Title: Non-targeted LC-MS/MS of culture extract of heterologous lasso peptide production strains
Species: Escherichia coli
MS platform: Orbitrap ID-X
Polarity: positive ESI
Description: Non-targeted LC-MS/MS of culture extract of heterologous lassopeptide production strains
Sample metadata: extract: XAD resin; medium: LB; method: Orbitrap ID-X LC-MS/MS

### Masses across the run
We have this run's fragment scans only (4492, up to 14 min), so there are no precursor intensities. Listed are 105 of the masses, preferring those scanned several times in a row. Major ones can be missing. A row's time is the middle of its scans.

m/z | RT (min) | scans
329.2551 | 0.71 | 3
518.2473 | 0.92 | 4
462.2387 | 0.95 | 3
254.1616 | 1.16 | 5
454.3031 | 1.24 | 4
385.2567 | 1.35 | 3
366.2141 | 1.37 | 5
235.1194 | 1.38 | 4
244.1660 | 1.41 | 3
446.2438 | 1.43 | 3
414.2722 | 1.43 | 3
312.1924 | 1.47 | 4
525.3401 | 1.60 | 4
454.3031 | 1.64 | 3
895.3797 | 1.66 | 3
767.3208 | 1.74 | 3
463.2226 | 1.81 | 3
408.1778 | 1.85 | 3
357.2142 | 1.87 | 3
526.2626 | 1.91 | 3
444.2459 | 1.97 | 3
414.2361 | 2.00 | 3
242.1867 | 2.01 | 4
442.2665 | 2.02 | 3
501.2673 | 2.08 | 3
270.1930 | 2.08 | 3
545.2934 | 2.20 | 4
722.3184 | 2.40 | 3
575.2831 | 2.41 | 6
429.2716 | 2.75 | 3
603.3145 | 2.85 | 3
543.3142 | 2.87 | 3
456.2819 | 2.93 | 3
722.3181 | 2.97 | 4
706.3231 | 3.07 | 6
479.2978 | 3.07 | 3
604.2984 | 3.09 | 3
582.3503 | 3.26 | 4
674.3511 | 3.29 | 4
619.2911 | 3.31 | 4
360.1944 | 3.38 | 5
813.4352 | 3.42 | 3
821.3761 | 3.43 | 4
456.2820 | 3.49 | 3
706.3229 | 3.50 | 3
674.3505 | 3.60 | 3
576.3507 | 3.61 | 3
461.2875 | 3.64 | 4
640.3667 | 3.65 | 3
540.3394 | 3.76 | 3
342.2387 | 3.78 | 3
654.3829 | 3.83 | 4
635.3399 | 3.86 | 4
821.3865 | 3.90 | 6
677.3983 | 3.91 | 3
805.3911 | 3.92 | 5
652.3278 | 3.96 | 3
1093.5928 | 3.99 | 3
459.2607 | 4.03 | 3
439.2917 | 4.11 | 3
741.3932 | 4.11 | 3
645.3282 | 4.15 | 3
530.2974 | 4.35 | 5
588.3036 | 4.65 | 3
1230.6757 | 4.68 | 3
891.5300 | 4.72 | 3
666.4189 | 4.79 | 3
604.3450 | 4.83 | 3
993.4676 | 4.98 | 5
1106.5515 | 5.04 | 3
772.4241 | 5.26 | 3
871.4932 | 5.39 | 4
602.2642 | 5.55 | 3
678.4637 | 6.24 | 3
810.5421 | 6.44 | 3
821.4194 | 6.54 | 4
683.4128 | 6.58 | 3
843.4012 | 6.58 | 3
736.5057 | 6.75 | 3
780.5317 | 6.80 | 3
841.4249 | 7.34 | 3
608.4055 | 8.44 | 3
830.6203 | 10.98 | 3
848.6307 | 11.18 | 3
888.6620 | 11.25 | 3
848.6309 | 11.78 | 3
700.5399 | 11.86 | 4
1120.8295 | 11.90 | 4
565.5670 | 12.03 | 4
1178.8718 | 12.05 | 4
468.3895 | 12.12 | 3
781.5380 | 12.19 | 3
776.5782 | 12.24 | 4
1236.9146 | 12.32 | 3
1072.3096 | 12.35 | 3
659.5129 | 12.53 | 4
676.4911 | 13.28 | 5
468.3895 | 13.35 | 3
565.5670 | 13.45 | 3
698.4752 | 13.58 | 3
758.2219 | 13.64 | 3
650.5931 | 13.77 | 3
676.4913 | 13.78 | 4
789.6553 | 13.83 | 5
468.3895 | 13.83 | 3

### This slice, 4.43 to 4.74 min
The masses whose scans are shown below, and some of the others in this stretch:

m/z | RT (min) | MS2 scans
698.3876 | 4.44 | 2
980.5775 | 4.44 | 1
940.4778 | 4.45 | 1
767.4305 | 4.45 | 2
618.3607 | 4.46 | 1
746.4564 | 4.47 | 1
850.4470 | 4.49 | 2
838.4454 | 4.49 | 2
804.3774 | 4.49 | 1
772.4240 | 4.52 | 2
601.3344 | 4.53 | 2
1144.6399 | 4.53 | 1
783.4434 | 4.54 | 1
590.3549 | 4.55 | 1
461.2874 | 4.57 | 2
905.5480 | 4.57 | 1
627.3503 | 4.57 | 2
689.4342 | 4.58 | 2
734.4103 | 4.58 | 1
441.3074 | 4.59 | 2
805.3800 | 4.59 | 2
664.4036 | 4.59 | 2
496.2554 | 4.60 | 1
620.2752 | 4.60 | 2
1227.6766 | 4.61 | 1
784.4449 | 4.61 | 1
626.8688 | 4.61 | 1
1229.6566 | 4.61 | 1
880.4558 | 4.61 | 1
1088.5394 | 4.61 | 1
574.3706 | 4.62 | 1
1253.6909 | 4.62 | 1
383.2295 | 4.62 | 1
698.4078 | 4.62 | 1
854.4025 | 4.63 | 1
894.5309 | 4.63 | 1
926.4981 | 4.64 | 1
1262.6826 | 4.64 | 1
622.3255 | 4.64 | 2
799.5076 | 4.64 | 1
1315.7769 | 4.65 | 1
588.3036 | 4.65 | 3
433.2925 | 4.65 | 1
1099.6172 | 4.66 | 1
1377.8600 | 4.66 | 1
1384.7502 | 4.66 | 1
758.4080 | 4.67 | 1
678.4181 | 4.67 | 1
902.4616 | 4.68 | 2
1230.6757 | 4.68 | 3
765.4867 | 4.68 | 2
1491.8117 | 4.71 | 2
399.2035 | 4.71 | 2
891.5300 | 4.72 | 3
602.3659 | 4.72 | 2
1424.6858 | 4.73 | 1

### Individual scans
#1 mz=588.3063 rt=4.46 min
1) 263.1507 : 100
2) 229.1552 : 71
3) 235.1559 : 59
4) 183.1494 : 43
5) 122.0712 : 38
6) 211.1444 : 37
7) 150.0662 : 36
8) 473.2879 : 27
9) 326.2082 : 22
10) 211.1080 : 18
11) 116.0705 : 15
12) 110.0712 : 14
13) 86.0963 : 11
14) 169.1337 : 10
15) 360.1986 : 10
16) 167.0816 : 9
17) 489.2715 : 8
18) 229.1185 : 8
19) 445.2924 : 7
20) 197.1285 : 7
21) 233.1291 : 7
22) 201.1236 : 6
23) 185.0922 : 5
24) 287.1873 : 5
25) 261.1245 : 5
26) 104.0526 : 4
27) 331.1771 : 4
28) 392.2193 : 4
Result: Best ion formula, uncertain: C29H42N5O8+. This scan alone may not settle the call.
Annotated peaks:
86.0963 = C5H12N+
110.0712 = C5H8N3+
116.0705 = C5H10NO2+
122.0712 = C6H8N3+
150.0662 = C7H8N3O+
167.0816 = C8H11N2O2+
169.1337 = C9H17N2O+
183.1494 = C10H19N2O+
185.0922 = C8H13N2O3+
197.1285 = C10H17N2O2+
201.1236 = C9H17N2O3+
211.1080 = C10H15N2O3+
211.1444 = C11H19N2O2+
229.1185 = C10H17N2O4+
229.1552 = C11H21N2O3+
233.1291 = C13H17N2O2+
235.1559 = C12H19N4O+
263.1507 = C13H19N4O2+
287.1873 = C16H23N4O+
326.2082 = C16H28N3O4+
489.2715 = C25H37N4O6+ (loss of C4H5NO2)
Chance of each structure for C29H41N5O8 [M+H]+:
CC(C)C(NC(=O)C(CCC(=O)O)NC(=O)C1CCCN1C(=O)C(Cc1ccccc1)NC(=O)C1CCCN1)C(=O)O (in silico): 0.14
none of these: 0.86

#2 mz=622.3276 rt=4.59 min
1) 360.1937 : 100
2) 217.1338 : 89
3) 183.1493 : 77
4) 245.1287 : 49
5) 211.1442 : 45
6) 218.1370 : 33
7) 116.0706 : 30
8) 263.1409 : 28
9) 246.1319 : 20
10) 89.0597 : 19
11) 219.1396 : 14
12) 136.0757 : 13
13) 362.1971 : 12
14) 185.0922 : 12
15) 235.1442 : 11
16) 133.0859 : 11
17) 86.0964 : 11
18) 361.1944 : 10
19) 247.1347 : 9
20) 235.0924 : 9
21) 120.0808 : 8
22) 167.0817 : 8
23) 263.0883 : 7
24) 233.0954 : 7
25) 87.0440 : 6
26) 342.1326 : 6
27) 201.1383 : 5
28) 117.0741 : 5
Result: Tentatively CC(C)C(NC(=O)C(N)Cc1ccc(O)cc1)C(=O)N1CCCC1C(=O)NC(Cc1ccccc1)C(=O)N1CCCC1C(=O)O or a related isomer (C33H43N5O7, [M+H]+).
Annotated peaks:
86.0964 = C5H12N+
87.0440 = C4H7O2+
116.0706 = C5H10NO2+
120.0808 = C8H10N+
136.0757 = C8H10NO+
167.0817 = C8H11N2O2+
183.1493 = C10H19N2O+
185.0922 = C8H13N2O3+
201.1383 = C13H17N2+
211.1442 = C11H19N2O2+
217.1338 = C13H17N2O+
233.0954 = C17H13O+
235.0924 = C8H15N2O6+
235.1442 = C13H19N2O2+
245.1287 = C14H17N2O2+
263.0883 = C9H15N2O7+
263.1409 = C17H17N3+•
342.1326 = C19H20NO5+
Chance of each structure for C33H43N5O7 [M+H]+:
CC(C)C(NC(=O)C(N)Cc1ccc(O)cc1)C(=O)N1CCCC1C(=O)NC(Cc1ccccc1)C(=O)N1CCCC1C(=O)O: 0.41
CC(C)C(N)C(=O)NC(Cc1ccc(O)cc1)C(=O)N1CCCC1C(=O)NC(Cc1ccccc1)C(=O)N1CCCC1C(=O)O (in silico): 0.08
none of these: 0.51

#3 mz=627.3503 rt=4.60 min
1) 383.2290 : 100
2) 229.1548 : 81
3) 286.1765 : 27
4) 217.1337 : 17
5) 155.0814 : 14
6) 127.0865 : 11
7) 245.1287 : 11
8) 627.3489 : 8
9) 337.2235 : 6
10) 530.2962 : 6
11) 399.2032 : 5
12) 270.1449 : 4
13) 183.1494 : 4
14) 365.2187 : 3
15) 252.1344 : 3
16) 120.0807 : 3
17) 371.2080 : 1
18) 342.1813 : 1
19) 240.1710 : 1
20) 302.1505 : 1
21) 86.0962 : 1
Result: [M+H]+ of C32H46N6O7; probably Isoleucine, L-prolyl-phenylalanyl-prolylglycyl-prolyl-, CCC(C)C(NC(=O)C1CCCN1C(=O)CNC(=O)C1CCCN1C(=O)C(Cc1ccccc1)NC(=O)C1CCCN1)C(=O)O or a near isomer. Likely class: Polypeptides.
Annotated peaks:
127.0865 = C6H11N2O+
155.0814 = C7H11N2O2+
217.1337 = C13H17N2O+
229.1548 = C11H21N2O3+
245.1287 = C14H17N2O2+
286.1765 = C13H24N3O4+
337.2235 = C17H29N4O3+
383.2290 = C18H31N4O5+
399.2032 = C21H27N4O4+
530.2962 = C27H40N5O6+ (loss of C5H7NO)
627.3489 = C32H47N6O7+ precursor

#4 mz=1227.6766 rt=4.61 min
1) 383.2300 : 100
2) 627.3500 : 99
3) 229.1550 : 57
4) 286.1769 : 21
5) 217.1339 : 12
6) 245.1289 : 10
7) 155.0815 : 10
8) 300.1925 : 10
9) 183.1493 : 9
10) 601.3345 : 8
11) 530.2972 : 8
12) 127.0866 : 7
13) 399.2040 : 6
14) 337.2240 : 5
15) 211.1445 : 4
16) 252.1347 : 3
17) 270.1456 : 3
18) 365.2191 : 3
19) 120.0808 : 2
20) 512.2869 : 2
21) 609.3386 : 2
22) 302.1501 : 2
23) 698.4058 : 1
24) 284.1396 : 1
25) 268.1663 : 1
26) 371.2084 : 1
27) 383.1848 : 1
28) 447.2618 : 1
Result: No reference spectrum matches. No confident formula. By mass alone: 155.0815 C7H11N2O2+, 127.0866 C6H11N2O+.

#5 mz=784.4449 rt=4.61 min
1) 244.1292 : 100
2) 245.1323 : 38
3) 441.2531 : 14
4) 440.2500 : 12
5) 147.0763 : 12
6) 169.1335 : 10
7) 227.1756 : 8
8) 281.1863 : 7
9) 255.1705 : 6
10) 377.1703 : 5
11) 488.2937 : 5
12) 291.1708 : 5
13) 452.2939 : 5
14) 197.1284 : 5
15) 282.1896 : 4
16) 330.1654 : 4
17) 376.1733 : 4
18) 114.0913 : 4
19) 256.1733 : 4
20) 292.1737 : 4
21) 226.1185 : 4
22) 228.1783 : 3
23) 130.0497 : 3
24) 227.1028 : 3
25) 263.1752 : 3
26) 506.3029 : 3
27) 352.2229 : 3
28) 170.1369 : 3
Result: Best ion formula, uncertain: C36H63N8O9S+. What was isolated is the M+1 isotope of that ion.

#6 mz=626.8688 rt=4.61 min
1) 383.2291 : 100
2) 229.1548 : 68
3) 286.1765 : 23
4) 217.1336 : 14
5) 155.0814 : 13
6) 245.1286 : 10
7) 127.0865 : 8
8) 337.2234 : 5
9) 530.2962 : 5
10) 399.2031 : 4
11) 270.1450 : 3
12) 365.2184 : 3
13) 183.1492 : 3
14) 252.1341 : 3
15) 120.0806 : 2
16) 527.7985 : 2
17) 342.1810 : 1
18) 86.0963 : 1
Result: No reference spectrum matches. No confident formula. By mass alone: 155.0814 C7H11N2O2+, 127.0865 C6H11N2O+.

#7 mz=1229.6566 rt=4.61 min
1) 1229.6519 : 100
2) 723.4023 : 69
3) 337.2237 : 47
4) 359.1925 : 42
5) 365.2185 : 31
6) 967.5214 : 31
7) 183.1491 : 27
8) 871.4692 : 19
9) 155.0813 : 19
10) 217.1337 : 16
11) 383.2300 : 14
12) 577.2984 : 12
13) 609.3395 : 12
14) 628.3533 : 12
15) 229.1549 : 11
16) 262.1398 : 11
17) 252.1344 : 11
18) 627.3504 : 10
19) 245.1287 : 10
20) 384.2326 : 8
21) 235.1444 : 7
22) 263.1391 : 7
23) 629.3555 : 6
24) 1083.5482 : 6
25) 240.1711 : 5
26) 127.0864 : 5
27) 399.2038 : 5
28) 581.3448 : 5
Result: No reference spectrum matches. No confident formula. By mass alone: 155.0813 C7H11N2O2+, 127.0864 C6H11N2O+.

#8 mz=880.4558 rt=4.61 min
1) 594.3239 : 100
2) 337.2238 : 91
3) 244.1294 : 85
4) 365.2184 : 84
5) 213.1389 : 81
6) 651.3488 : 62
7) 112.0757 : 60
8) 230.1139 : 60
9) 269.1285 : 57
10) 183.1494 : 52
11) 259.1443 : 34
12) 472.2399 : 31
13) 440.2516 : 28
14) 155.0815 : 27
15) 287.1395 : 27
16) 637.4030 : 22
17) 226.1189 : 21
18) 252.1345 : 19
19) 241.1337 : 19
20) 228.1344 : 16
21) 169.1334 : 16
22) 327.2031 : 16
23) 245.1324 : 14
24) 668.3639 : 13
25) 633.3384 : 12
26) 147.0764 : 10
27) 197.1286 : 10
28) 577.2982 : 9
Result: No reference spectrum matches. No confident formula. By mass alone: 169.1334 C9H17N2O+, 155.0815 C7H11N2O2+, 147.0764 C5H11N2O3+, 112.0757 C6H10NO+.

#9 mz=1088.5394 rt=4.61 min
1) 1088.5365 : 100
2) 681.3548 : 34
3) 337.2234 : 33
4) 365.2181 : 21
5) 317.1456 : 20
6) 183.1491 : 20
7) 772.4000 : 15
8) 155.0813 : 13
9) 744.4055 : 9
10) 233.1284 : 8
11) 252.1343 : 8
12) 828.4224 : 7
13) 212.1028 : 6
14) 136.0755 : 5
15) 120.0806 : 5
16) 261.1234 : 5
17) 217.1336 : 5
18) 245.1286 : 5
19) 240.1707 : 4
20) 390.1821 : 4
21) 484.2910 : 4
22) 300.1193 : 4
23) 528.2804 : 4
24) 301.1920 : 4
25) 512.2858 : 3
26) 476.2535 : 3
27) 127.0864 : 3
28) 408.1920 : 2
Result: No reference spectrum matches. No confident formula. By mass alone: 155.0813 C7H11N2O2+, 136.0755 C8H10NO+, 127.0864 C6H11N2O+, 120.0806 C8H10N+. Often a marker: 136.0755 (tyrosine immonium), 120.0806 (phenylalanine immonium); isomers are possible.

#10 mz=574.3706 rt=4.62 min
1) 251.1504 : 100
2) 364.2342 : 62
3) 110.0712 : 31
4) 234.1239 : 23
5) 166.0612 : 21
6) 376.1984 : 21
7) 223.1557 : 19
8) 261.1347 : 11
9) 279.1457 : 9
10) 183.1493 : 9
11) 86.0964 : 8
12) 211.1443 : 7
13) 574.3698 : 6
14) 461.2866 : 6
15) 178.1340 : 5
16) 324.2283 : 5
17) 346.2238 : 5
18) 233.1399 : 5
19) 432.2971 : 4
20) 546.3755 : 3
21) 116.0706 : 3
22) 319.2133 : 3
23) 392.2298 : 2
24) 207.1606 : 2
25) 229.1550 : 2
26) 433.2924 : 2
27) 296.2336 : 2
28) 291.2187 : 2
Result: Likely formula C29H47N7O5 ([M+H]+, ion C29H48N7O5+). Likely class: Carboxylic acids and derivatives.
Annotated peaks:
86.0964 = C5H12N+
110.0712 = C5H8N3+
166.0612 = C7H8N3O2+
178.1340 = C10H16N3+
183.1493 = C10H19N2O+
211.1443 = C11H19N2O2+
223.1557 = C11H19N4O+
233.1399 = C12H17N4O+
234.1239 = C12H16N3O2+
251.1504 = C12H19N4O2+
261.1347 = C13H17N4O2+
279.1457 = C13H19N4O3+
324.2283 = C17H30N3O3+
346.2238 = C18H28N5O2+
364.2342 = C18H30N5O3+
376.1984 = C18H26N5O4+
461.2866 = C23H37N6O4+
574.3698 = C29H48N7O5+ precursor

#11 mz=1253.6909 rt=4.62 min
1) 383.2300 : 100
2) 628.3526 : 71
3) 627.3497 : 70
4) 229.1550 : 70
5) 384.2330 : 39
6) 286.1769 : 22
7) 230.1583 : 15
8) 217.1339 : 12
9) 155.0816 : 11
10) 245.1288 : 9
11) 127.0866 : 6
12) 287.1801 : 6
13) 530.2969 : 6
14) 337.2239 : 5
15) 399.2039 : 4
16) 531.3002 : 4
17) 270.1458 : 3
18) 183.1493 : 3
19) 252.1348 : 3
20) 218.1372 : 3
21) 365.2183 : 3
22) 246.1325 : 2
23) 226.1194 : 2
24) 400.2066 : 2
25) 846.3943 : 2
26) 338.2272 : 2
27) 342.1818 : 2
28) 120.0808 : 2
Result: Appears at about the same time as scan 3, and the two masses fit one molecule, C32H46N6O7, as [M+H]+ there and [2M+H]+ here. Tentatively Isoleucine, L-prolyl-phenylalanyl-prolylglycyl-prolyl-, CCC(C)C(NC(=O)C1CCCN1C(=O)CNC(=O)C1CCCN1C(=O)C(Cc1ccccc1)NC(=O)C1CCCN1)C(=O)O or a related isomer (C32H46N6O7, [2M+H]+). Likely class: Polypeptides. This ion alone may not settle the call.
Annotated peaks:
127.0866 = C6H11N2O+
155.0816 = C7H11N2O2+
217.1339 = C13H17N2O+
229.1550 = C11H21N2O3+
245.1288 = C14H17N2O2+
337.2239 = C17H29N4O3+

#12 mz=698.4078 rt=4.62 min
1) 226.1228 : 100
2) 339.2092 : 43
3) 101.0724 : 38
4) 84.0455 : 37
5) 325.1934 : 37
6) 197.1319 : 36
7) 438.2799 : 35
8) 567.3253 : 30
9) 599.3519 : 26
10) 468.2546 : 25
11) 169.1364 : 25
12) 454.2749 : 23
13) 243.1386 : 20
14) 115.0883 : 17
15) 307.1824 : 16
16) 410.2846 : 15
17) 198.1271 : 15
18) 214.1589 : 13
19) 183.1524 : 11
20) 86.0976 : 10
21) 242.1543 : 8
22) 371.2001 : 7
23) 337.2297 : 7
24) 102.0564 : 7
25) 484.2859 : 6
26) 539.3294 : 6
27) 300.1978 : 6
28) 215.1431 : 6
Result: Likely formula C32H55N7O10 ([M+H]+, ion C32H56N7O10+). This scan alone may not settle the call.
Annotated peaks:
197.1319 = C15H17+
198.1271 = C14H16N+
214.1589 = C15H20N+
215.1431 = C15H19O+
226.1228 = C15H16NO+
242.1543 = C16H20NO+
243.1386 = C16H19O2+
300.1978 = C8H26N7O5+
371.2001 = C26H27O2+
438.2799 = C19H40N3O8+
454.2749 = C19H40N3O9+
539.3294 = C23H47N4O10+

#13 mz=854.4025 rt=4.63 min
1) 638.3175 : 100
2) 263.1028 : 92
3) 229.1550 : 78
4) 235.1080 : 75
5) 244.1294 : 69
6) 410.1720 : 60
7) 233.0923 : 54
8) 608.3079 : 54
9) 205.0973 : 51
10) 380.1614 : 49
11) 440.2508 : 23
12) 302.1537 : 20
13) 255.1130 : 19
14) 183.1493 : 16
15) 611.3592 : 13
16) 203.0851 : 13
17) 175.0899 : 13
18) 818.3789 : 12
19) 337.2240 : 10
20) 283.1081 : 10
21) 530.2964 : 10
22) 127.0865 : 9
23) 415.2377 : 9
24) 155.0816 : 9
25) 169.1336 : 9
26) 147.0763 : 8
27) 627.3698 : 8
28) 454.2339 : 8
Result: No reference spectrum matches. No confident formula. Neutral losses: 2 H2O to 818.3789. By mass alone: 169.1336 C9H17N2O+, 155.0816 C7H11N2O2+, 147.0763 C5H11N2O3+, 127.0865 C6H11N2O+.

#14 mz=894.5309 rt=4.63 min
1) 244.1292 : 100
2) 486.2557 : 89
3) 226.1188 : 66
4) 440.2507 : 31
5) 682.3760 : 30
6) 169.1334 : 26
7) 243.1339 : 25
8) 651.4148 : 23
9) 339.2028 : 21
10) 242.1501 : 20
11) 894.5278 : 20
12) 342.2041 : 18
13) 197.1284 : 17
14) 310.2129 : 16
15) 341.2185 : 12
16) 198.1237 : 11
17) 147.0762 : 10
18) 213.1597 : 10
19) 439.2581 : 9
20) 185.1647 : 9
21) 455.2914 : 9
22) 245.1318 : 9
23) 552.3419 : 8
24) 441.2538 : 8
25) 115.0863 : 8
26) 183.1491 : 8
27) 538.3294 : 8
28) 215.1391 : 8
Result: Best ion formula, uncertain: C42H72N9O12+. This ion alone may not settle the call.
Annotated peaks:
115.0863 = C5H11N2O+
147.0762 = C5H11N2O3+
169.1334 = C9H17N2O+
183.1491 = C10H19N2O+
185.1647 = C10H21N2O+
197.1284 = C10H17N2O2+
198.1237 = C9H16N3O2+
213.1597 = C11H21N2O2+
215.1391 = C10H19N2O3+
226.1188 = C10H16N3O3+
242.1501 = C11H20N3O3+
243.1339 = C11H19N2O4+
244.1292 = C10H18N3O4+
310.2129 = C16H28N3O3+
342.2041 = C17H24N7O+
682.3760 = C31H52N7O10+
894.5278 = C42H72N9O12+ precursor

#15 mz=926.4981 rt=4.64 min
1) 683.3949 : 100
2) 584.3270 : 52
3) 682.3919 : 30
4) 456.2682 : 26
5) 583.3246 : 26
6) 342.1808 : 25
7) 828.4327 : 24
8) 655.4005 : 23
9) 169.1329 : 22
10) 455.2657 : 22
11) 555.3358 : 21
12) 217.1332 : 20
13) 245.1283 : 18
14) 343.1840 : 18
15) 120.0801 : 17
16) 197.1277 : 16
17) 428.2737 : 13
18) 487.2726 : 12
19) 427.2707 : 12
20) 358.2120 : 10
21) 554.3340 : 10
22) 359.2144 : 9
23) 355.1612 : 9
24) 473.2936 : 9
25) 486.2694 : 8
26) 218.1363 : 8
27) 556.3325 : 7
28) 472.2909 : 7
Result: Tentatively CCC(C)C(NC(=O)C(Cc1ccccc1)NC(=O)C1CCCN1C(=O)C1CCCN1C(=O)C(N)C(C)C)C(=O)NC(CCC(N)=O)C(=O)N1CCCC1C(=O)NC(CCC(=O)O)C(=O)O or a related isomer (C45H67N9O12, [M+H]+).
Annotated peaks:
120.0801 = C8H10N+
169.1329 = C9H17N2O+
197.1277 = C10H17N2O2+
217.1332 = C13H17N2O+
245.1283 = C14H17N2O2+
342.1808 = C19H24N3O3+
343.1840 = C12H23N8O4+
358.2120 = C20H28N3O3+

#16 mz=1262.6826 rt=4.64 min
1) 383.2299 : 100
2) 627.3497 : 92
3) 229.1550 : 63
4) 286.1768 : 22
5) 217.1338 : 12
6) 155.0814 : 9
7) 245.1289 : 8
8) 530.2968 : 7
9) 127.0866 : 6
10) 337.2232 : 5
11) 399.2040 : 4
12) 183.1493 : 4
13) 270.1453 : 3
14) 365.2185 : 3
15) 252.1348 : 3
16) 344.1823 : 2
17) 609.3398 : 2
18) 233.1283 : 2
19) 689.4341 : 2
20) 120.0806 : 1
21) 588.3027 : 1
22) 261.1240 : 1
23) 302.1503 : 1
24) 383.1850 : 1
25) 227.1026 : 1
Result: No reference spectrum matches. No confident formula. By mass alone: 155.0814 C7H11N2O2+, 127.0866 C6H11N2O+.

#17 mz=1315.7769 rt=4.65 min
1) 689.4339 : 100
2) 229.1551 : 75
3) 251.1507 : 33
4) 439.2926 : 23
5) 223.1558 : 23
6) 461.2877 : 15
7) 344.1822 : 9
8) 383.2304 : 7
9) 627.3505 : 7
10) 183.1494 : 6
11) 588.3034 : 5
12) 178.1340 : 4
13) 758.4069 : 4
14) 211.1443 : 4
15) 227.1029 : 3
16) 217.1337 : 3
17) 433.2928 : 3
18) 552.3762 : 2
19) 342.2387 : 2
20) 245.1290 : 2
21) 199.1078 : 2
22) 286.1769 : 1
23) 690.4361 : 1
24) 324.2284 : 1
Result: Best ion formula, uncertain: C66H103N14O14+.
Annotated peaks:
178.1340 = C10H16N3+
183.1494 = C10H19N2O+
211.1443 = C11H19N2O2+
223.1558 = C11H19N4O+
229.1551 = C11H21N2O3+
251.1507 = C12H19N4O2+

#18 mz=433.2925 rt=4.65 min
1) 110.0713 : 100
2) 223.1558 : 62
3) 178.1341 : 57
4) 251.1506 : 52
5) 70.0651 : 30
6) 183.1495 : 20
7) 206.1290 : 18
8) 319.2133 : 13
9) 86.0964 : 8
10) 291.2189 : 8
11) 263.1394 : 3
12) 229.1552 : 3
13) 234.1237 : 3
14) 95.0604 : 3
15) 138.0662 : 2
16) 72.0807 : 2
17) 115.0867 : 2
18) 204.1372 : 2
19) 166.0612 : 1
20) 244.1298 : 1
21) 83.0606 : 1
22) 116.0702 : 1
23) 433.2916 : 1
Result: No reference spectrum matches. Ranked ion formulas (unconfirmed): C22H37N6O3+ 0.21. By mass alone: 110.0713 C5H8N3+, 86.0964 C5H12N+, 70.0651 C4H8N+. Often a marker: 110.0713 (histidine immonium), 70.0651 (proline immonium); isomers are possible.

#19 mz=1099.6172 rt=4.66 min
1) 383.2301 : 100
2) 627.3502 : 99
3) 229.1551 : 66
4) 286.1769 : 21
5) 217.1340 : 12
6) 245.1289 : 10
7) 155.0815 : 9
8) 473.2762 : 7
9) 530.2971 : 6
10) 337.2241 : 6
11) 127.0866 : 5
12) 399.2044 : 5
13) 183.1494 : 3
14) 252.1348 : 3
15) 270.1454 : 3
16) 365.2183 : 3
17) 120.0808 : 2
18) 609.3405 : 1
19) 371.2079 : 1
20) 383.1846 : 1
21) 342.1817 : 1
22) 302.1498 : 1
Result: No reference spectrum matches. No confident formula. By mass alone: 155.0815 C7H11N2O2+, 127.0866 C6H11N2O+.

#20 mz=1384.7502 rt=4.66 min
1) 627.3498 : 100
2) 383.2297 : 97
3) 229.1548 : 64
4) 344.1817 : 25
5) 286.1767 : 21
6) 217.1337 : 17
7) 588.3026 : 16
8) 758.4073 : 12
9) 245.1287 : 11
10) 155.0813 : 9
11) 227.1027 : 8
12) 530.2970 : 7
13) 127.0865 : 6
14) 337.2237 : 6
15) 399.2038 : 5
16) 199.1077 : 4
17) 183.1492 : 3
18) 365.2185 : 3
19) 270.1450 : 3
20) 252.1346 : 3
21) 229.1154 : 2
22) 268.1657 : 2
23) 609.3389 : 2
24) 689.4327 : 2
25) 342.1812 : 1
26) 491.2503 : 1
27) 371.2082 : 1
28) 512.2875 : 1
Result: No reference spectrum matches. No confident formula. By mass alone: 155.0813 C7H11N2O2+, 127.0865 C6H11N2O+.

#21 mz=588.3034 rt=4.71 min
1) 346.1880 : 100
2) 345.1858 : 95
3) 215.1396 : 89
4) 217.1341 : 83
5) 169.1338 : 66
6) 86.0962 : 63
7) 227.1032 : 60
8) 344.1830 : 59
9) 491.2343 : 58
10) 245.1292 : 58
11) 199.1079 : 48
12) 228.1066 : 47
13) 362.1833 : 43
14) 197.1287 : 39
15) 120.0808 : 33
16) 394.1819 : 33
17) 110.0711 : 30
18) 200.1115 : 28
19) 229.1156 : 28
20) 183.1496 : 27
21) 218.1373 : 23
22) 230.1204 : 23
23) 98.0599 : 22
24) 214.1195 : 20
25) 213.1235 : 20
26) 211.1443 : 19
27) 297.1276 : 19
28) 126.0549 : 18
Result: Best ion formula, uncertain: C29H42N5O8+.
Annotated peaks:
86.0962 = C5H12N+
98.0599 = C5H8NO+
110.0711 = C5H8N3+
120.0808 = C8H10N+
126.0549 = C6H8NO2+
169.1338 = C9H17N2O+
183.1496 = C10H19N2O+
197.1287 = C10H17N2O2+
199.1079 = C9H15N2O3+
211.1443 = C11H19N2O2+
213.1235 = C10H17N2O3+
215.1396 = C10H19N2O3+
217.1341 = C13H17N2O+
227.1032 = C10H15N2O4+
245.1292 = C14H17N2O2+
297.1276 = C22H17O+
345.1858 = C24H25O2+
346.1880 = C17H24N5O3+
362.1833 = C17H24N5O4+

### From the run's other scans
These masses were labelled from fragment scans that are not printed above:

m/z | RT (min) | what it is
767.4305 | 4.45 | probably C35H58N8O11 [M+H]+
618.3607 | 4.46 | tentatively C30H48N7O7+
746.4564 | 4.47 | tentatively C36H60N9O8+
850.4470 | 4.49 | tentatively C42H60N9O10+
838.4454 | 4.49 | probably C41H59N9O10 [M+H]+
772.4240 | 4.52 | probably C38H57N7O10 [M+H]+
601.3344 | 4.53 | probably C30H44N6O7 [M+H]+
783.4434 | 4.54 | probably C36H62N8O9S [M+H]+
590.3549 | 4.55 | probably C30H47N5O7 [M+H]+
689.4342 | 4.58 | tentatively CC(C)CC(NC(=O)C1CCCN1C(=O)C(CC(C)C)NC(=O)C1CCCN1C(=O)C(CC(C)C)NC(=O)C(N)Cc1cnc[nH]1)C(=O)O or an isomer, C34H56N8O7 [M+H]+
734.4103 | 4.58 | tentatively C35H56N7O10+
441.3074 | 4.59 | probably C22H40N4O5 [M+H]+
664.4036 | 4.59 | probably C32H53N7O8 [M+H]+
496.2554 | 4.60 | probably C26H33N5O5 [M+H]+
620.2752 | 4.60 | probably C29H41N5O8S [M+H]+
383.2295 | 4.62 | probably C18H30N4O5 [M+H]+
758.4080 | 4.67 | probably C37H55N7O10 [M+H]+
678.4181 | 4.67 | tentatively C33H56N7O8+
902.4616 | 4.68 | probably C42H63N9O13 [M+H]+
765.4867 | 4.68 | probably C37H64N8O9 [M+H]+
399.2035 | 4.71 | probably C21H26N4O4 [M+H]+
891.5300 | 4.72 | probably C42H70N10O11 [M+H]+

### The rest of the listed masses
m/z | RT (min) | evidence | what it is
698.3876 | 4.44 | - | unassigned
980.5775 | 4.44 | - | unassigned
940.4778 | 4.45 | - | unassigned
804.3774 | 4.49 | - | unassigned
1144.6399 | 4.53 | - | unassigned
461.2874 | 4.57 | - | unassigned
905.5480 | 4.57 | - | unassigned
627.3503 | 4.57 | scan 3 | likely Isoleucine, L-prolyl-phenylalanyl-prolylglycyl-prolyl- or an isomer, C32H46N6O7 [M+H]+
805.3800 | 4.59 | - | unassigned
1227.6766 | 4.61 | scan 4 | unassigned
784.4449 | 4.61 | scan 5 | perhaps an isotope peak of C36H63N8O9S+
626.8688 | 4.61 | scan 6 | unassigned
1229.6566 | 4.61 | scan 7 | unassigned
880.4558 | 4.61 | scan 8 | unassigned
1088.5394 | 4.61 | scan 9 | unassigned
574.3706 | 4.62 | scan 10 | probably C29H47N7O5 [M+H]+
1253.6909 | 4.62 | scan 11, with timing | probably [2M+H]+ of the molecule that gives 627.3503 (C32H46N6O7)
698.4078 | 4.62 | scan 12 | probably C32H55N7O10 [M+H]+
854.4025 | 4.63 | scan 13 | unassigned
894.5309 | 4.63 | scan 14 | tentatively C42H72N9O12+
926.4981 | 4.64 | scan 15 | tentatively CCC(C)C(NC(=O)C(Cc1ccccc1)NC(=O)C1CCCN1C(=O)C1CCCN1C(=O)C(N)C(C)C)C(=O)NC(CCC(N)=O)C(=O)N1CCCC1C(=O)NC(CCC(=O)O)C(=O)O or an isomer, C45H67N9O12 [M+H]+
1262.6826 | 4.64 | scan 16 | unassigned
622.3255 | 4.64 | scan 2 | tentatively CC(C)C(NC(=O)C(N)Cc1ccc(O)cc1)C(=O)N1CCCC1C(=O)NC(Cc1ccccc1)C(=O)N1CCCC1C(=O)O or an isomer, C33H43N5O7 [M+H]+
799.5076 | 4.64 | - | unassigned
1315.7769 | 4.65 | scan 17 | tentatively C66H103N14O14+
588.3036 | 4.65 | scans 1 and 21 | tentatively C29H42N5O8+
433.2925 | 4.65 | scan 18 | unassigned
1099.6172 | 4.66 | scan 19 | unassigned
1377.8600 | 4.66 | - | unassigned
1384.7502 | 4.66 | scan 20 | unassigned
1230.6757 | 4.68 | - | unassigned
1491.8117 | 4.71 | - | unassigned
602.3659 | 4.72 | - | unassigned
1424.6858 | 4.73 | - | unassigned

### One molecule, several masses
- At 4.57 min, 2 masses probably come from one molecule, likely Isoleucine, L-prolyl-phenylalanyl-prolylglycyl-prolyl- or an isomer (C32H46N6O7): 627.3503 [M+H]+ and 1253.6909 [2M+H]+.